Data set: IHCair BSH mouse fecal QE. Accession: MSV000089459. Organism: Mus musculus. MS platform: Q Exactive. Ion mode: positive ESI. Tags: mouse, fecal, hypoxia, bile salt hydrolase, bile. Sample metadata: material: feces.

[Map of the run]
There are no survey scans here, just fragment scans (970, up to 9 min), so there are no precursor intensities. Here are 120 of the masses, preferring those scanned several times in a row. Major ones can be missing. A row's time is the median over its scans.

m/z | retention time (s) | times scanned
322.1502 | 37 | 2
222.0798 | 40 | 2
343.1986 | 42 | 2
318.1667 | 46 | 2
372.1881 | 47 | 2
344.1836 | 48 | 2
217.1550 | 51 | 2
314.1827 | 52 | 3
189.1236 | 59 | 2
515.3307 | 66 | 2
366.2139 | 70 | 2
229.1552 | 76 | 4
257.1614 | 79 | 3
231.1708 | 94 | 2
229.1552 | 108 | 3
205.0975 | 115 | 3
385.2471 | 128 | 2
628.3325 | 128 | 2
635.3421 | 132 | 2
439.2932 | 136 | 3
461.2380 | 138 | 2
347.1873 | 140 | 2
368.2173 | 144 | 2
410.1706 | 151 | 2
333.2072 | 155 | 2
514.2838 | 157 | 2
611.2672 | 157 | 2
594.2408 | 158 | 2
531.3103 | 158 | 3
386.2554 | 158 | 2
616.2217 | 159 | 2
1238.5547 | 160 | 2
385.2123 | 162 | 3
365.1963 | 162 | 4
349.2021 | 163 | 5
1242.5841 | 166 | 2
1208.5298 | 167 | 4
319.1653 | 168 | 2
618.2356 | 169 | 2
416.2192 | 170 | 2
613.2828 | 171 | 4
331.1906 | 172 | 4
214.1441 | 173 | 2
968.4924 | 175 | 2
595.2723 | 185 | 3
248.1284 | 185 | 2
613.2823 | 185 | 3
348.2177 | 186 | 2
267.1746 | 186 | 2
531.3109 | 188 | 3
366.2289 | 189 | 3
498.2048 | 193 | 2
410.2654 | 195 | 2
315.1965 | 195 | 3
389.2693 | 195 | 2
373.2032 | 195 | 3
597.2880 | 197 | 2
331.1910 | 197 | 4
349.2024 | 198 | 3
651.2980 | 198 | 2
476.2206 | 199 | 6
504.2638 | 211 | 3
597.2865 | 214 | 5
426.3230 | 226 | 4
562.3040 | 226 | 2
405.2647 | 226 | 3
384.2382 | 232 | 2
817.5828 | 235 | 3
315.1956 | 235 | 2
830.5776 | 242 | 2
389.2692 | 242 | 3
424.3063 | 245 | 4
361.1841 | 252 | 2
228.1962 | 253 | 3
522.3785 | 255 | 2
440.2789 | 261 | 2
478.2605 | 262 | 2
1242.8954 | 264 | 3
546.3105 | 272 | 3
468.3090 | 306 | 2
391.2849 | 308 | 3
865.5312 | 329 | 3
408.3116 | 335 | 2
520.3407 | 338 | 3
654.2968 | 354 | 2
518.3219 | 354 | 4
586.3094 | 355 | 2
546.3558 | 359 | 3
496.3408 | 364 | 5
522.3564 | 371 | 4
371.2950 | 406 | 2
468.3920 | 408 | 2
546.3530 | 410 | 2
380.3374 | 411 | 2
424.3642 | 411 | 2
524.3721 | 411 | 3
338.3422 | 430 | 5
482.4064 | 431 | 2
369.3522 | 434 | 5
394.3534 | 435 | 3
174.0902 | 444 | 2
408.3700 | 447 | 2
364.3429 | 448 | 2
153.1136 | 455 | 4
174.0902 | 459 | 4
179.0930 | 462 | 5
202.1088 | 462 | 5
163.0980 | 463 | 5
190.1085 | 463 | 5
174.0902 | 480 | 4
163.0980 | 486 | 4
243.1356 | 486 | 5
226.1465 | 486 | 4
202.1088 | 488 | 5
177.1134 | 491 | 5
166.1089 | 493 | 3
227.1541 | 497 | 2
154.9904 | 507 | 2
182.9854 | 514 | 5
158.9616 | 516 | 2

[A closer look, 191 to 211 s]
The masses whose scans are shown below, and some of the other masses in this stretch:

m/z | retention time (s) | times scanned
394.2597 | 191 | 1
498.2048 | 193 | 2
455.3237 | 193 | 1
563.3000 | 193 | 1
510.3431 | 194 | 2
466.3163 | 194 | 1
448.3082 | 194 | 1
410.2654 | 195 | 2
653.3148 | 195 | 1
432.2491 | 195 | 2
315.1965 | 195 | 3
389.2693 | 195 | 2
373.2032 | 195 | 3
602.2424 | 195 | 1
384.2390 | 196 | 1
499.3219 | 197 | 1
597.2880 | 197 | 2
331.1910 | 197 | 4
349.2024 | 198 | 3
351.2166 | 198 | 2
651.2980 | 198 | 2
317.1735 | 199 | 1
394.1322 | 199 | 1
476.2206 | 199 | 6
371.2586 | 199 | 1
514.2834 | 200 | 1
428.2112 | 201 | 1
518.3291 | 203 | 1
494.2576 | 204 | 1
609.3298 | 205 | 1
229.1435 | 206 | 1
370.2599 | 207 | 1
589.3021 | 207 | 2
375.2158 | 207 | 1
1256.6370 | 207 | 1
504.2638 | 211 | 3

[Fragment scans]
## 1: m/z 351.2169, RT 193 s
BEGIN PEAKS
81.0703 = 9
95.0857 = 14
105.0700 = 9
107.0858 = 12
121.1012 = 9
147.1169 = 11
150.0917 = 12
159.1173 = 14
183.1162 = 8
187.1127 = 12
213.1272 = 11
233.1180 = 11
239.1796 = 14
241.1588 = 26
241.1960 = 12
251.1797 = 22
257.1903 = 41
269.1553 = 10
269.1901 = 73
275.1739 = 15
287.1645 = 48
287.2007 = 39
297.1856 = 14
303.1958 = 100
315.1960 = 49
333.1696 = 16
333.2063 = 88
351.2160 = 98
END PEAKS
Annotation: The ion is C20H31O5+. Estimated probability 1.00.
Peak formulas, by exact mass:
  m/z 351.2160 C20H31O5+ precursor
  m/z 333.2063 C20H29O4+
  m/z 315.1960 C20H27O3+
  m/z 303.1958 C19H27O3+
  m/z 297.1856 C20H25O2+
  m/z 287.2007 C19H27O2+
  m/z 287.1645 C18H23O3+
  m/z 269.1901 C19H25O+
  m/z 257.1903 C18H25O+
  m/z 251.1797 C19H23+
  m/z 241.1960 C18H25+
  m/z 241.1588 C17H21O+
  m/z 239.1796 C18H23+
  m/z 233.1180 C14H17O3+
  m/z 187.1127 C13H15O+
  m/z 183.1162 C14H15+
  m/z 159.1173 C12H15+
  m/z 147.1169 C11H15+
  m/z 121.1012 C9H13+
  m/z 107.0858 C8H11+
  m/z 105.0700 C8H9+
  m/z 95.0857 C7H11+
  m/z 81.0703 C6H9+

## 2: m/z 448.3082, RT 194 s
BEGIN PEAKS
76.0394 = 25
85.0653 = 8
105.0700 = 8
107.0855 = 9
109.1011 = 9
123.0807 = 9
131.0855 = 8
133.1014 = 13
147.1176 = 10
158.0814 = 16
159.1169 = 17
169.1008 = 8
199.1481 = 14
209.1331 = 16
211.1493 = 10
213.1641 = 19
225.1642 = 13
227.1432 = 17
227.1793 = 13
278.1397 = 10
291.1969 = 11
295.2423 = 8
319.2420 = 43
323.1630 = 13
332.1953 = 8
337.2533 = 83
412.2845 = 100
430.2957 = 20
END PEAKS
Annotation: The ion is C26H42NO5+. Estimated probability 1.00. Class: Steroids and steroid derivatives.
Peak formulas, by exact mass:
  m/z 430.2957 C26H40NO4+
  m/z 412.2845 C26H38NO3+
  m/z 337.2533 C24H33O+
  m/z 319.2420 C24H31+
  m/z 295.2423 C22H31+
  m/z 291.1969 C18H27O3+
  m/z 278.1397 C15H20NO4+
  m/z 227.1793 C17H23+
  m/z 227.1432 C16H19O+
  m/z 225.1642 C17H21+
  m/z 213.1641 C16H21+
  m/z 211.1493 C16H19+
  m/z 209.1331 C16H17+
  m/z 199.1481 C15H19+
  m/z 169.1008 C13H13+
  m/z 159.1169 C12H15+
  m/z 158.0814 C7H12NO3+
  m/z 147.1176 C11H15+
  m/z 133.1014 C10H13+
  m/z 131.0855 C10H11+
  m/z 123.0807 C8H11O+
  m/z 109.1011 C8H13+
  m/z 107.0855 C8H11+
  m/z 105.0700 C8H9+
  m/z 85.0653 C5H9O+
  m/z 76.0394 C2H6NO2+

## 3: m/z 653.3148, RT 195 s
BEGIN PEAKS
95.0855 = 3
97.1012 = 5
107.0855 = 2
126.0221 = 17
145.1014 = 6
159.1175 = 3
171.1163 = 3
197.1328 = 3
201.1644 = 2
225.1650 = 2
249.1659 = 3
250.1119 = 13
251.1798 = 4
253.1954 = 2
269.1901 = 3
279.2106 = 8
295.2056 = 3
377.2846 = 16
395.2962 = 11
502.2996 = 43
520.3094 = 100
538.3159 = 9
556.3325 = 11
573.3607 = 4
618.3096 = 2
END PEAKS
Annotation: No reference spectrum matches. No confident formula. Low-mass fragments fit 145.1014 C11H13+, 97.1012 C7H13+.

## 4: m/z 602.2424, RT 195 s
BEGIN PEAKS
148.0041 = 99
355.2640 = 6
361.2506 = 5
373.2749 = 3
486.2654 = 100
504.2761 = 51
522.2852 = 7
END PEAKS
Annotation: Level 3: C26H45NO9S2 | [M+Na]+ | CC(CCC(=O)NCCS(=O)(=O)O)C1CCC2C3CCC4CC(OS(=O)(=O)O)CCC4(C)C3CC(O)C12C or isomer The isomer CC(CCC(=O)NCCS(=O)(=O)O)C1CCC2C3C(O)CC4CC(OS(=O)(=O)O)CCC4(C)C3CCC12C fits about as well.
Peak formulas, by exact mass:
  m/z 522.2852 C26H45NNaO6S+
  m/z 504.2761 C26H43NNaO5S+
  m/z 486.2654 C25H42O7S+•

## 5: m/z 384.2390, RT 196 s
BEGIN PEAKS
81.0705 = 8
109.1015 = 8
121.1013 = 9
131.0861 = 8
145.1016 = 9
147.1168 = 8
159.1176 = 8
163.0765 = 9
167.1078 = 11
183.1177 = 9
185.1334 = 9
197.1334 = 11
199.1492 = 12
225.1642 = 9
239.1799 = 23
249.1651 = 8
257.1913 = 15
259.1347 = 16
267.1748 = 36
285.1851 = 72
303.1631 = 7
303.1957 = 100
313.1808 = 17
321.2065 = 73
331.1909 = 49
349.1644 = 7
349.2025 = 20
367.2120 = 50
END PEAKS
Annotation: The ion is C20H34NO6+. Estimated probability 1.00.
Peak formulas, by exact mass:
  m/z 367.2120 C20H31O6+
  m/z 349.2025 C20H29O5+
  m/z 331.1909 C20H27O4+
  m/z 321.2065 C19H29O4+
  m/z 313.1808 C20H25O3+
  m/z 303.1957 C19H27O3+
  m/z 285.1851 C19H25O2+
  m/z 267.1748 C19H23O+
  m/z 257.1913 C18H25O+
  m/z 249.1651 C19H21+
  m/z 239.1799 C18H23+
  m/z 225.1642 C17H21+
  m/z 199.1492 C15H19+
  m/z 197.1334 C15H17+
  m/z 185.1334 C14H17+
  m/z 183.1177 C14H15+
  m/z 167.1078 C10H15O2+
  m/z 163.0765 C10H11O2+
  m/z 159.1176 C12H15+
  m/z 147.1168 C11H15+
  m/z 145.1016 C11H13+
  m/z 131.0861 C10H11+
  m/z 121.1013 C9H13+
  m/z 109.1015 C8H13+
  m/z 81.0705 C6H9+

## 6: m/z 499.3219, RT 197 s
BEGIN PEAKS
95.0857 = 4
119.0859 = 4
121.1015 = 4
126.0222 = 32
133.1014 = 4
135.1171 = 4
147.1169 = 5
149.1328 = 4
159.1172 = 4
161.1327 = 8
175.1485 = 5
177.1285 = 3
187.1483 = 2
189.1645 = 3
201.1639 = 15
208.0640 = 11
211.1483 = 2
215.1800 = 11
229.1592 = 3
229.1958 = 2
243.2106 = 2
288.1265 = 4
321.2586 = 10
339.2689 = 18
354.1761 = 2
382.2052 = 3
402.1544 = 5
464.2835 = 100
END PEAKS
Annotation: Best ion formula, uncertain: C26H47N2O5S+. Estimated probability 0.65. Class: Steroids and steroid derivatives.
Peak formulas, by exact mass:
  m/z 464.2835 C26H42NO4S+
  m/z 339.2689 C24H35O+
  m/z 215.1800 C16H23+
  m/z 208.0640 C7H14NO4S+
  m/z 201.1639 C15H21+
  m/z 175.1485 C13H19+
  m/z 161.1327 C12H17+
  m/z 149.1328 C11H17+
  m/z 147.1169 C11H15+
  m/z 126.0222 C2H8NO3S+
  m/z 121.1015 C9H13+
  m/z 95.0857 C7H11+
Chance of each structure:
  9% CC(CCC(=O)NCCS(=O)(=O)O)C1CCC2C3CC=C4CC(O)CCC4(C)C3CCC12C as [M+NH4]+
  3% CC(CCC(=O)NCCS(=O)(=O)O)C1CCC2C3C(O)CC4CC=CCC4(C)C3CCC12C as [M+NH4]+ (in silico)
  3% CC(CCC(=O)NCCS(=O)(=O)O)C1CCC2C3C(O)CC4CC(N)CCC4(C)C3CCC12C as [M+H]+
  85% none of these

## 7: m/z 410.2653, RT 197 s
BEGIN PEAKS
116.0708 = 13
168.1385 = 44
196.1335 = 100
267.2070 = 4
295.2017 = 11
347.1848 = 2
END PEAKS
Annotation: C21H36N3O5+; most likely C21H35N3O5 as [M+H]+. No structure assigned. Estimated probability 0.99. Class: Carboxylic acids and derivatives.
Peak formulas, by exact mass:
  m/z 295.2017 C16H27N2O3+
  m/z 196.1335 C11H18NO2+
  m/z 168.1385 C10H18NO+
  m/z 116.0708 C5H10NO2+

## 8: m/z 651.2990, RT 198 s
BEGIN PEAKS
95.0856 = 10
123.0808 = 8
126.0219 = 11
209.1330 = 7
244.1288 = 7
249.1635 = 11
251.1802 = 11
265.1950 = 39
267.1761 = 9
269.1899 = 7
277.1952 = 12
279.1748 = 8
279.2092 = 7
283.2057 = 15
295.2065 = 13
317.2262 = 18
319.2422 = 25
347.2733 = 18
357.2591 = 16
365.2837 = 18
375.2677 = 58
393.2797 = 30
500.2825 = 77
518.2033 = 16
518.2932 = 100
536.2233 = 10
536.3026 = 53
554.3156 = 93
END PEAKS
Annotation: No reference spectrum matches. No confident formula. Low-mass fragments fit 123.0808 C8H11O+, 95.0856 C7H11+.

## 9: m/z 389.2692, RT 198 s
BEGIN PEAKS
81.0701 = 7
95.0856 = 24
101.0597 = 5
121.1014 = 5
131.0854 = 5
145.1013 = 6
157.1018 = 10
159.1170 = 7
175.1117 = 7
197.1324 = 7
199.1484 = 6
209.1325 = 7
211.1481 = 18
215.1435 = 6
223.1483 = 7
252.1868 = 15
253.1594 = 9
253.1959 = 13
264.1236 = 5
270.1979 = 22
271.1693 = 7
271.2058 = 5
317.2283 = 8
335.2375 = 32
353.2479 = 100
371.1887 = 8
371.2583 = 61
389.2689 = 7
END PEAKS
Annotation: The ion is C24H37O4+. Estimated probability 1.00.
Peak formulas, by exact mass:
  m/z 389.2689 C24H37O4+ precursor
  m/z 371.2583 C24H35O3+
  m/z 353.2479 C24H33O2+
  m/z 335.2375 C24H31O+
  m/z 271.2058 C19H27O+
  m/z 271.1693 C18H23O2+
  m/z 270.1979 C19H26O+•
  m/z 253.1959 C19H25+
  m/z 252.1868 C19H24+•
  m/z 215.1435 C15H19O+
  m/z 211.1481 C16H19+
  m/z 209.1325 C16H17+
  m/z 199.1484 C15H19+
  m/z 197.1324 C15H17+
  m/z 175.1117 C12H15O+
  m/z 159.1170 C12H15+
  m/z 157.1018 C12H13+
  m/z 145.1013 C11H13+
  m/z 131.0854 C10H11+
  m/z 121.1014 C9H13+
  m/z 101.0597 C5H9O2+
  m/z 95.0856 C7H11+
  m/z 81.0701 C6H9+

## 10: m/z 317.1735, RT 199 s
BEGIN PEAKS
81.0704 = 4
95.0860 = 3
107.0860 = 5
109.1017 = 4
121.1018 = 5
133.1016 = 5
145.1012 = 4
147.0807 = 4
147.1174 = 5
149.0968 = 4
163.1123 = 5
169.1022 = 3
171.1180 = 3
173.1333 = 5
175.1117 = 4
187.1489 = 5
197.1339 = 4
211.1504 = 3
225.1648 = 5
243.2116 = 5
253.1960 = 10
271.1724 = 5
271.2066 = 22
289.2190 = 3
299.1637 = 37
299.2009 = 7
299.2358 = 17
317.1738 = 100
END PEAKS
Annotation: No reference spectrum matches. No confident formula. Losses from the precursor: H2O to 299.1637. Low-mass fragments fit 173.1333 C13H17+, 163.1123 C11H15O+, 149.0968 C10H13O+, 147.1174 C11H15+, 145.1012 C11H13+, 133.1016 C10H13+, 121.1018 C9H13+, 109.1017 C8H13+, 107.0860 C8H11+, 95.0860 C7H11+, 81.0704 C6H9+.

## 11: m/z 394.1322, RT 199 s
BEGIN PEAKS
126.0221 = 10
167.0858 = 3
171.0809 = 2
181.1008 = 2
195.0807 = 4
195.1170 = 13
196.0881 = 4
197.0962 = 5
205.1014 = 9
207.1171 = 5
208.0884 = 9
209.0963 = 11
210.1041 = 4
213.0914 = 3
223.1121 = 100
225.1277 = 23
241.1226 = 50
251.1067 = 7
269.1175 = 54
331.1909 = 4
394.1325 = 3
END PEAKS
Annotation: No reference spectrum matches. Tentative formulas, best first: C19H24NO6S+, score 0.82. If C19H24NO6S+: fragments: 269.1175 C17H17O3+, 251.1067 C17H15O2+, 241.1226 C16H17O2+, 225.1277 C16H17O+, 223.1121 C16H15O+, 209.0963 C15H13O+, 207.1171 C16H15+, 205.1014 C16H13+, 197.0962 C14H13O+, 195.1170 C15H15+, 126.0221 C2H8NO3S+.

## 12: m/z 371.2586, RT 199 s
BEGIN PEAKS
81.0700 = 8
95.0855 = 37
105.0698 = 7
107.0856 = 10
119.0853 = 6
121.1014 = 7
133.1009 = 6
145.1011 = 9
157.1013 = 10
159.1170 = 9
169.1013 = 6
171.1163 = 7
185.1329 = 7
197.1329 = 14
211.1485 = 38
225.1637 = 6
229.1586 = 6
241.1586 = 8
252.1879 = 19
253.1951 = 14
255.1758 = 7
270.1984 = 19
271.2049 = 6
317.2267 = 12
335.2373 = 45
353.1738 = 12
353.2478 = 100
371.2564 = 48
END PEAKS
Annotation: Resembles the [M+H-2H2O]+ spectrum of 3a,4b,7a-trihydroxy-5b-cholanoic acid (CC(CCC(=O)O)C1CCC2C3C(O)CC4C(O)C(O)CCC4(C)C3CCC12C, m/z 373.2737); the precursor differs by -H2. Ion formula C24H35O3+. Treat the relationship as a lead only.
Peak formulas, by exact mass:
  m/z 371.2564 C24H35O3+ precursor
  m/z 353.2478 C24H33O2+
  m/z 335.2373 C24H31O+
  m/z 317.2267 C24H29+
  m/z 253.1951 C19H25+
  m/z 252.1879 C19H24+•
  m/z 229.1586 C16H21O+
  m/z 225.1637 C17H21+
  m/z 211.1485 C16H19+
  m/z 197.1329 C15H17+
  m/z 185.1329 C14H17+
  m/z 171.1163 C13H15+
  m/z 169.1013 C13H13+
  m/z 159.1170 C12H15+
  m/z 157.1013 C12H13+
  m/z 145.1011 C11H13+
  m/z 133.1009 C10H13+
  m/z 121.1014 C9H13+
  m/z 119.0853 C9H11+
  m/z 107.0856 C8H11+
  m/z 105.0698 C8H9+
  m/z 95.0855 C7H11+

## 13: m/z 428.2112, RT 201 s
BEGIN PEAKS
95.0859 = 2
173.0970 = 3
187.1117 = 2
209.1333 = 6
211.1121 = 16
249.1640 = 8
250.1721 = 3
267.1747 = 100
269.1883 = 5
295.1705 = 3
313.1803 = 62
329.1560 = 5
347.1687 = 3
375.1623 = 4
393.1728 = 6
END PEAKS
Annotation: Best ion formula, uncertain: C21H34NO6S+. A better scan would help confirm this. Estimated probability 0.75.
Peak formulas, by exact mass:
  m/z 393.1728 C21H29O5S+
  m/z 329.1560 C20H25O2S+
  m/z 313.1803 C20H25O3+
  m/z 267.1747 C19H23O+
  m/z 249.1640 C19H21+
  m/z 211.1121 C15H15O+
  m/z 209.1333 C16H17+

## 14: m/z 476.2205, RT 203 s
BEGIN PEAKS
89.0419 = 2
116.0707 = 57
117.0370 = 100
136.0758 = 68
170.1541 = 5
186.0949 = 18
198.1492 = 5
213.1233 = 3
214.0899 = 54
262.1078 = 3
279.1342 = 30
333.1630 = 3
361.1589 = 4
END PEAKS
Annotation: C24H34N3O5S+; most likely C24H33N3O5S as [M+H]+. No structure assigned. A better scan would help confirm this. Estimated probability 0.72.
Peak formulas, by exact mass:
  m/z 361.1589 C19H25N2O3S+
  m/z 279.1342 C14H19N2O4+
  m/z 214.0899 C10H16NO2S+
  m/z 198.1492 C11H20NO2+
  m/z 186.0949 C9H16NOS+
  m/z 170.1541 C10H20NO+
  m/z 136.0758 C8H10NO+
  m/z 117.0370 C5H9OS+
  m/z 116.0707 C5H10NO2+

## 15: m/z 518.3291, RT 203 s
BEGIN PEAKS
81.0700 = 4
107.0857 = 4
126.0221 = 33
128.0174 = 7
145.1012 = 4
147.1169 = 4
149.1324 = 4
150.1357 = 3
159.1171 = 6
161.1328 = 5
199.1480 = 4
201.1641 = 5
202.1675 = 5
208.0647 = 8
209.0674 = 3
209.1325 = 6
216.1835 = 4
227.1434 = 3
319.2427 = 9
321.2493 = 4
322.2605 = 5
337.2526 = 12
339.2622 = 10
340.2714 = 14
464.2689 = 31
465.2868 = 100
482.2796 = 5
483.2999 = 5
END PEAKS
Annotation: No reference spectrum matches. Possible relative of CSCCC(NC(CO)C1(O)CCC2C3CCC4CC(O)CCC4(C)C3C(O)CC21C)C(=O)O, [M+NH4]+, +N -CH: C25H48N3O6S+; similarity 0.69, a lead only. No confident formula. Low-mass fragments fit 161.1328 C12H17+, 159.1171 C12H15+.

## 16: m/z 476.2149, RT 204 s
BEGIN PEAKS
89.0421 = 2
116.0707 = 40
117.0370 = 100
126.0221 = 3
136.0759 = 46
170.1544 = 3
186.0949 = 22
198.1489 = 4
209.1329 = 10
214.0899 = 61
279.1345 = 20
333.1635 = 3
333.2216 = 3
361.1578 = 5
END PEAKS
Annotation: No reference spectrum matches. No confident formula. Low-mass fragments fit 136.0759 C8H10NO+, 116.0707 C5H10NO2+.

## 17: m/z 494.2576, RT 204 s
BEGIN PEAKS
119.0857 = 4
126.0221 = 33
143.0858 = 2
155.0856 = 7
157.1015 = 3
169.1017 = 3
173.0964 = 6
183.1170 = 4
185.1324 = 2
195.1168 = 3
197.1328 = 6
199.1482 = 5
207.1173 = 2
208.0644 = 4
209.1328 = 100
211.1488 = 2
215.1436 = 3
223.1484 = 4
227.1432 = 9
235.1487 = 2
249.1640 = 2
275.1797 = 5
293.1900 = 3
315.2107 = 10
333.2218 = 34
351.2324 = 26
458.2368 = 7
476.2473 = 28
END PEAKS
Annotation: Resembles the [M+H]+ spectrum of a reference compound (CC(CCC(=O)NCCS(=O)(=O)O)C1CCC2C3C=CC4CC(=O)CCC4(C)C3CC(O)C12C, m/z 496.2727); the precursor differs by -H2. Ion C26H40NO6S+, neutral C26H39NO6S. The scaffold is a hypothesis.
Peak formulas, by exact mass:
  m/z 476.2473 C26H38NO5S+
  m/z 458.2368 C26H36NO4S+
  m/z 351.2324 C24H31O2+
  m/z 333.2218 C24H29O+
  m/z 315.2107 C24H27+
  m/z 227.1432 C16H19O+
  m/z 223.1484 C17H19+
  m/z 215.1436 C15H19O+
  m/z 211.1488 C16H19+
  m/z 209.1328 C16H17+
  m/z 208.0644 C7H14NO4S+
  m/z 207.1173 C16H15+
  m/z 199.1482 C15H19+
  m/z 197.1328 C15H17+
  m/z 195.1168 C15H15+
  m/z 185.1324 C14H17+
  m/z 183.1170 C14H15+
  m/z 173.0964 C12H13O+
  m/z 169.1017 C13H13+
  m/z 157.1015 C12H13+
  m/z 155.0856 C12H11+
  m/z 143.0858 C11H11+
  m/z 126.0221 C2H8NO3S+
  m/z 119.0857 C9H11+

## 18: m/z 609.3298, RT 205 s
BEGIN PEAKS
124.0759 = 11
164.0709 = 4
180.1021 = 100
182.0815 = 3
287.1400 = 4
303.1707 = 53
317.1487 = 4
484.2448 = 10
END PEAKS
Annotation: C33H45N4O7+; most likely C33H44N4O7 as [M+H]+. No structure assigned. Estimated probability 0.86. Class: Tetrapyrroles and derivatives.
Peak formulas, by exact mass:
  m/z 484.2448 C26H34N3O6+
  m/z 317.1487 C17H21N2O4+
  m/z 303.1707 C17H23N2O3+
  m/z 287.1400 C16H19N2O3+
  m/z 180.1021 C10H14NO2+
  m/z 124.0759 C7H10NO+

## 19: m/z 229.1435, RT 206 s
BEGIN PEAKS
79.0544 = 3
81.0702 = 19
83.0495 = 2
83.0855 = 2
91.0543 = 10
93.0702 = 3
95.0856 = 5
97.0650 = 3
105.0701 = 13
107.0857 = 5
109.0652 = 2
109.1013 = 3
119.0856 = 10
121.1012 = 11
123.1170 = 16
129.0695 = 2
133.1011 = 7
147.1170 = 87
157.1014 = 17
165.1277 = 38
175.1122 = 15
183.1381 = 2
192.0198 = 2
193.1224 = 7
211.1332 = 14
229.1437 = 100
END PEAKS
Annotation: [M+H]+ of C12H20O4. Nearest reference: FA 12:2;O2; the fit is partial.
Peak formulas, by exact mass:
  m/z 229.1437 C12H21O4+ precursor
  m/z 193.1224 C12H17O2+
  m/z 183.1381 C11H19O2+
  m/z 175.1122 C12H15O+
  m/z 165.1277 C11H17O+
  m/z 157.1014 C12H13+
  m/z 147.1170 C11H15+
  m/z 133.1011 C10H13+
  m/z 129.0695 C10H9+
  m/z 123.1170 C9H15+
  m/z 121.1012 C9H13+
  m/z 119.0856 C9H11+
  m/z 109.1013 C8H13+
  m/z 109.0652 C7H9O+
  m/z 107.0857 C8H11+
  m/z 105.0701 C8H9+
  m/z 97.0650 C6H9O+
  m/z 95.0856 C7H11+
  m/z 93.0702 C7H9+
  m/z 91.0543 C7H7+
  m/z 83.0855 C6H11+
  m/z 83.0495 C5H7O+
  m/z 81.0702 C6H9+
  m/z 79.0544 C6H7+

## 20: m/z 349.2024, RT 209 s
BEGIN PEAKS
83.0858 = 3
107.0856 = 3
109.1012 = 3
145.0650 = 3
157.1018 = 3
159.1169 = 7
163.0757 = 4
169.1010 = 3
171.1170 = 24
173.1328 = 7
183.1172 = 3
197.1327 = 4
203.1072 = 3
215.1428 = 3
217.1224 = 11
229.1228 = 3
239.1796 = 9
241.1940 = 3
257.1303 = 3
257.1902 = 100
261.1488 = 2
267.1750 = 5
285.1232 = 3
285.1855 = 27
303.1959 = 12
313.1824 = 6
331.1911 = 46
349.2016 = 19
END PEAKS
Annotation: C20H29O5+; most likely C20H28O5 as [M+H]+. No structure assigned. Estimated probability 0.91.
Peak formulas, by exact mass:
  m/z 349.2016 C20H29O5+ precursor
  m/z 331.1911 C20H27O4+
  m/z 303.1959 C19H27O3+
  m/z 285.1855 C19H25O2+
  m/z 267.1750 C19H23O+
  m/z 257.1902 C18H25O+
  m/z 239.1796 C18H23+
  m/z 217.1224 C14H17O2+
  m/z 197.1327 C15H17+
  m/z 173.1328 C13H17+
  m/z 171.1170 C13H15+
  m/z 163.0757 C10H11O2+
  m/z 159.1169 C12H15+
Chance of each structure for C20H28O5 [M+H]+:
  30% Gibberellin A14, C=C1CC23CC1CCC2C1(C)CCC(O)C(C)(C(=O)O)C1C3C(=O)O
  70% none of these

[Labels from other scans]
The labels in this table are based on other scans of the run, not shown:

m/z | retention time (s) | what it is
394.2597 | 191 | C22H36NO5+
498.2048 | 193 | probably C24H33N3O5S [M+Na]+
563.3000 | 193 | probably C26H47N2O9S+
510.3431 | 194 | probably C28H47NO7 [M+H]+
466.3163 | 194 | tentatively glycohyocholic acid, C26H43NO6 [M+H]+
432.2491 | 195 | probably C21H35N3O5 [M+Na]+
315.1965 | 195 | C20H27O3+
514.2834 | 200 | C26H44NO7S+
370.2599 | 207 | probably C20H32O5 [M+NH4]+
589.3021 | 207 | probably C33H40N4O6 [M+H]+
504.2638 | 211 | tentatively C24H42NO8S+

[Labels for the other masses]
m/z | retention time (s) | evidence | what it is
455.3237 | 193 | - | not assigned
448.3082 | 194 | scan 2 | C26H42NO5+
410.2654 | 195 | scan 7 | probably C21H35N3O5 [M+H]+
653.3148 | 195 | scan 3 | not assigned
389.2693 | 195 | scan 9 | C24H37O4+
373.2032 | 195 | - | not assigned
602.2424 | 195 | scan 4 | tentatively CC(CCC(=O)NCCS(=O)(=O)O)C1CCC2C3CCC4CC(OS(=O)(=O)O)CCC4(C)C3CC(O)C12C or an isomer, C26H45NO9S2 [M+Na]+
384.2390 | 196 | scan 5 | C20H34NO6+
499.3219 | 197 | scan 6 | tentatively C26H47N2O5S+
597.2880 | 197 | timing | probably [M+NH4]+ of the molecule that gives 602.2424 (C26H45NO9S2)
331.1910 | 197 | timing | probably [M+H-H2O]+ of the molecule that gives 349.2024 (C20H28O5)
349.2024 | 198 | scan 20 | probably C20H28O5 [M+H]+
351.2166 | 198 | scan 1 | C20H31O5+
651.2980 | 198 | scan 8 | not assigned
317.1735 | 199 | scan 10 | not assigned
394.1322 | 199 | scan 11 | not assigned
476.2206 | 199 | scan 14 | probably C24H33N3O5S [M+H]+
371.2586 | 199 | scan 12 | C24H35O3+
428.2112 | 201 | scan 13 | tentatively C21H34NO6S+
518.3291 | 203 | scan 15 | not assigned
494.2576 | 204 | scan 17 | probably C26H39NO6S [M+H]+
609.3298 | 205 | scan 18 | probably C33H44N4O7 [M+H]+
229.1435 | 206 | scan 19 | tentatively FA 12:2;O2 or an isomer, C12H20O4 [M+H]+
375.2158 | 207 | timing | probably [M+Na]+ of the molecule that gives 370.2599 (C20H32O5)
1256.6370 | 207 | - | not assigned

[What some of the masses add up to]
- At 195 s, 2 masses probably come from one molecule, tentatively CC(CCC(=O)NCCS(=O)(=O)O)C1CCC2C3CCC4CC(OS(=O)(=O)O)CCC4(C)C3CC(O)C12C or an isomer (C26H45NO9S2): 602.2424 [M+Na]+ and 597.2880 [M+NH4]+.
- At 198 s, 2 masses probably come from one molecule, C20H28O5: 349.2024 [M+H]+ and 331.1910 [M+H-H2O]+.
- At 207 s, 2 masses probably come from one molecule, C20H32O5: 370.2599 [M+NH4]+ and 375.2158 [M+Na]+.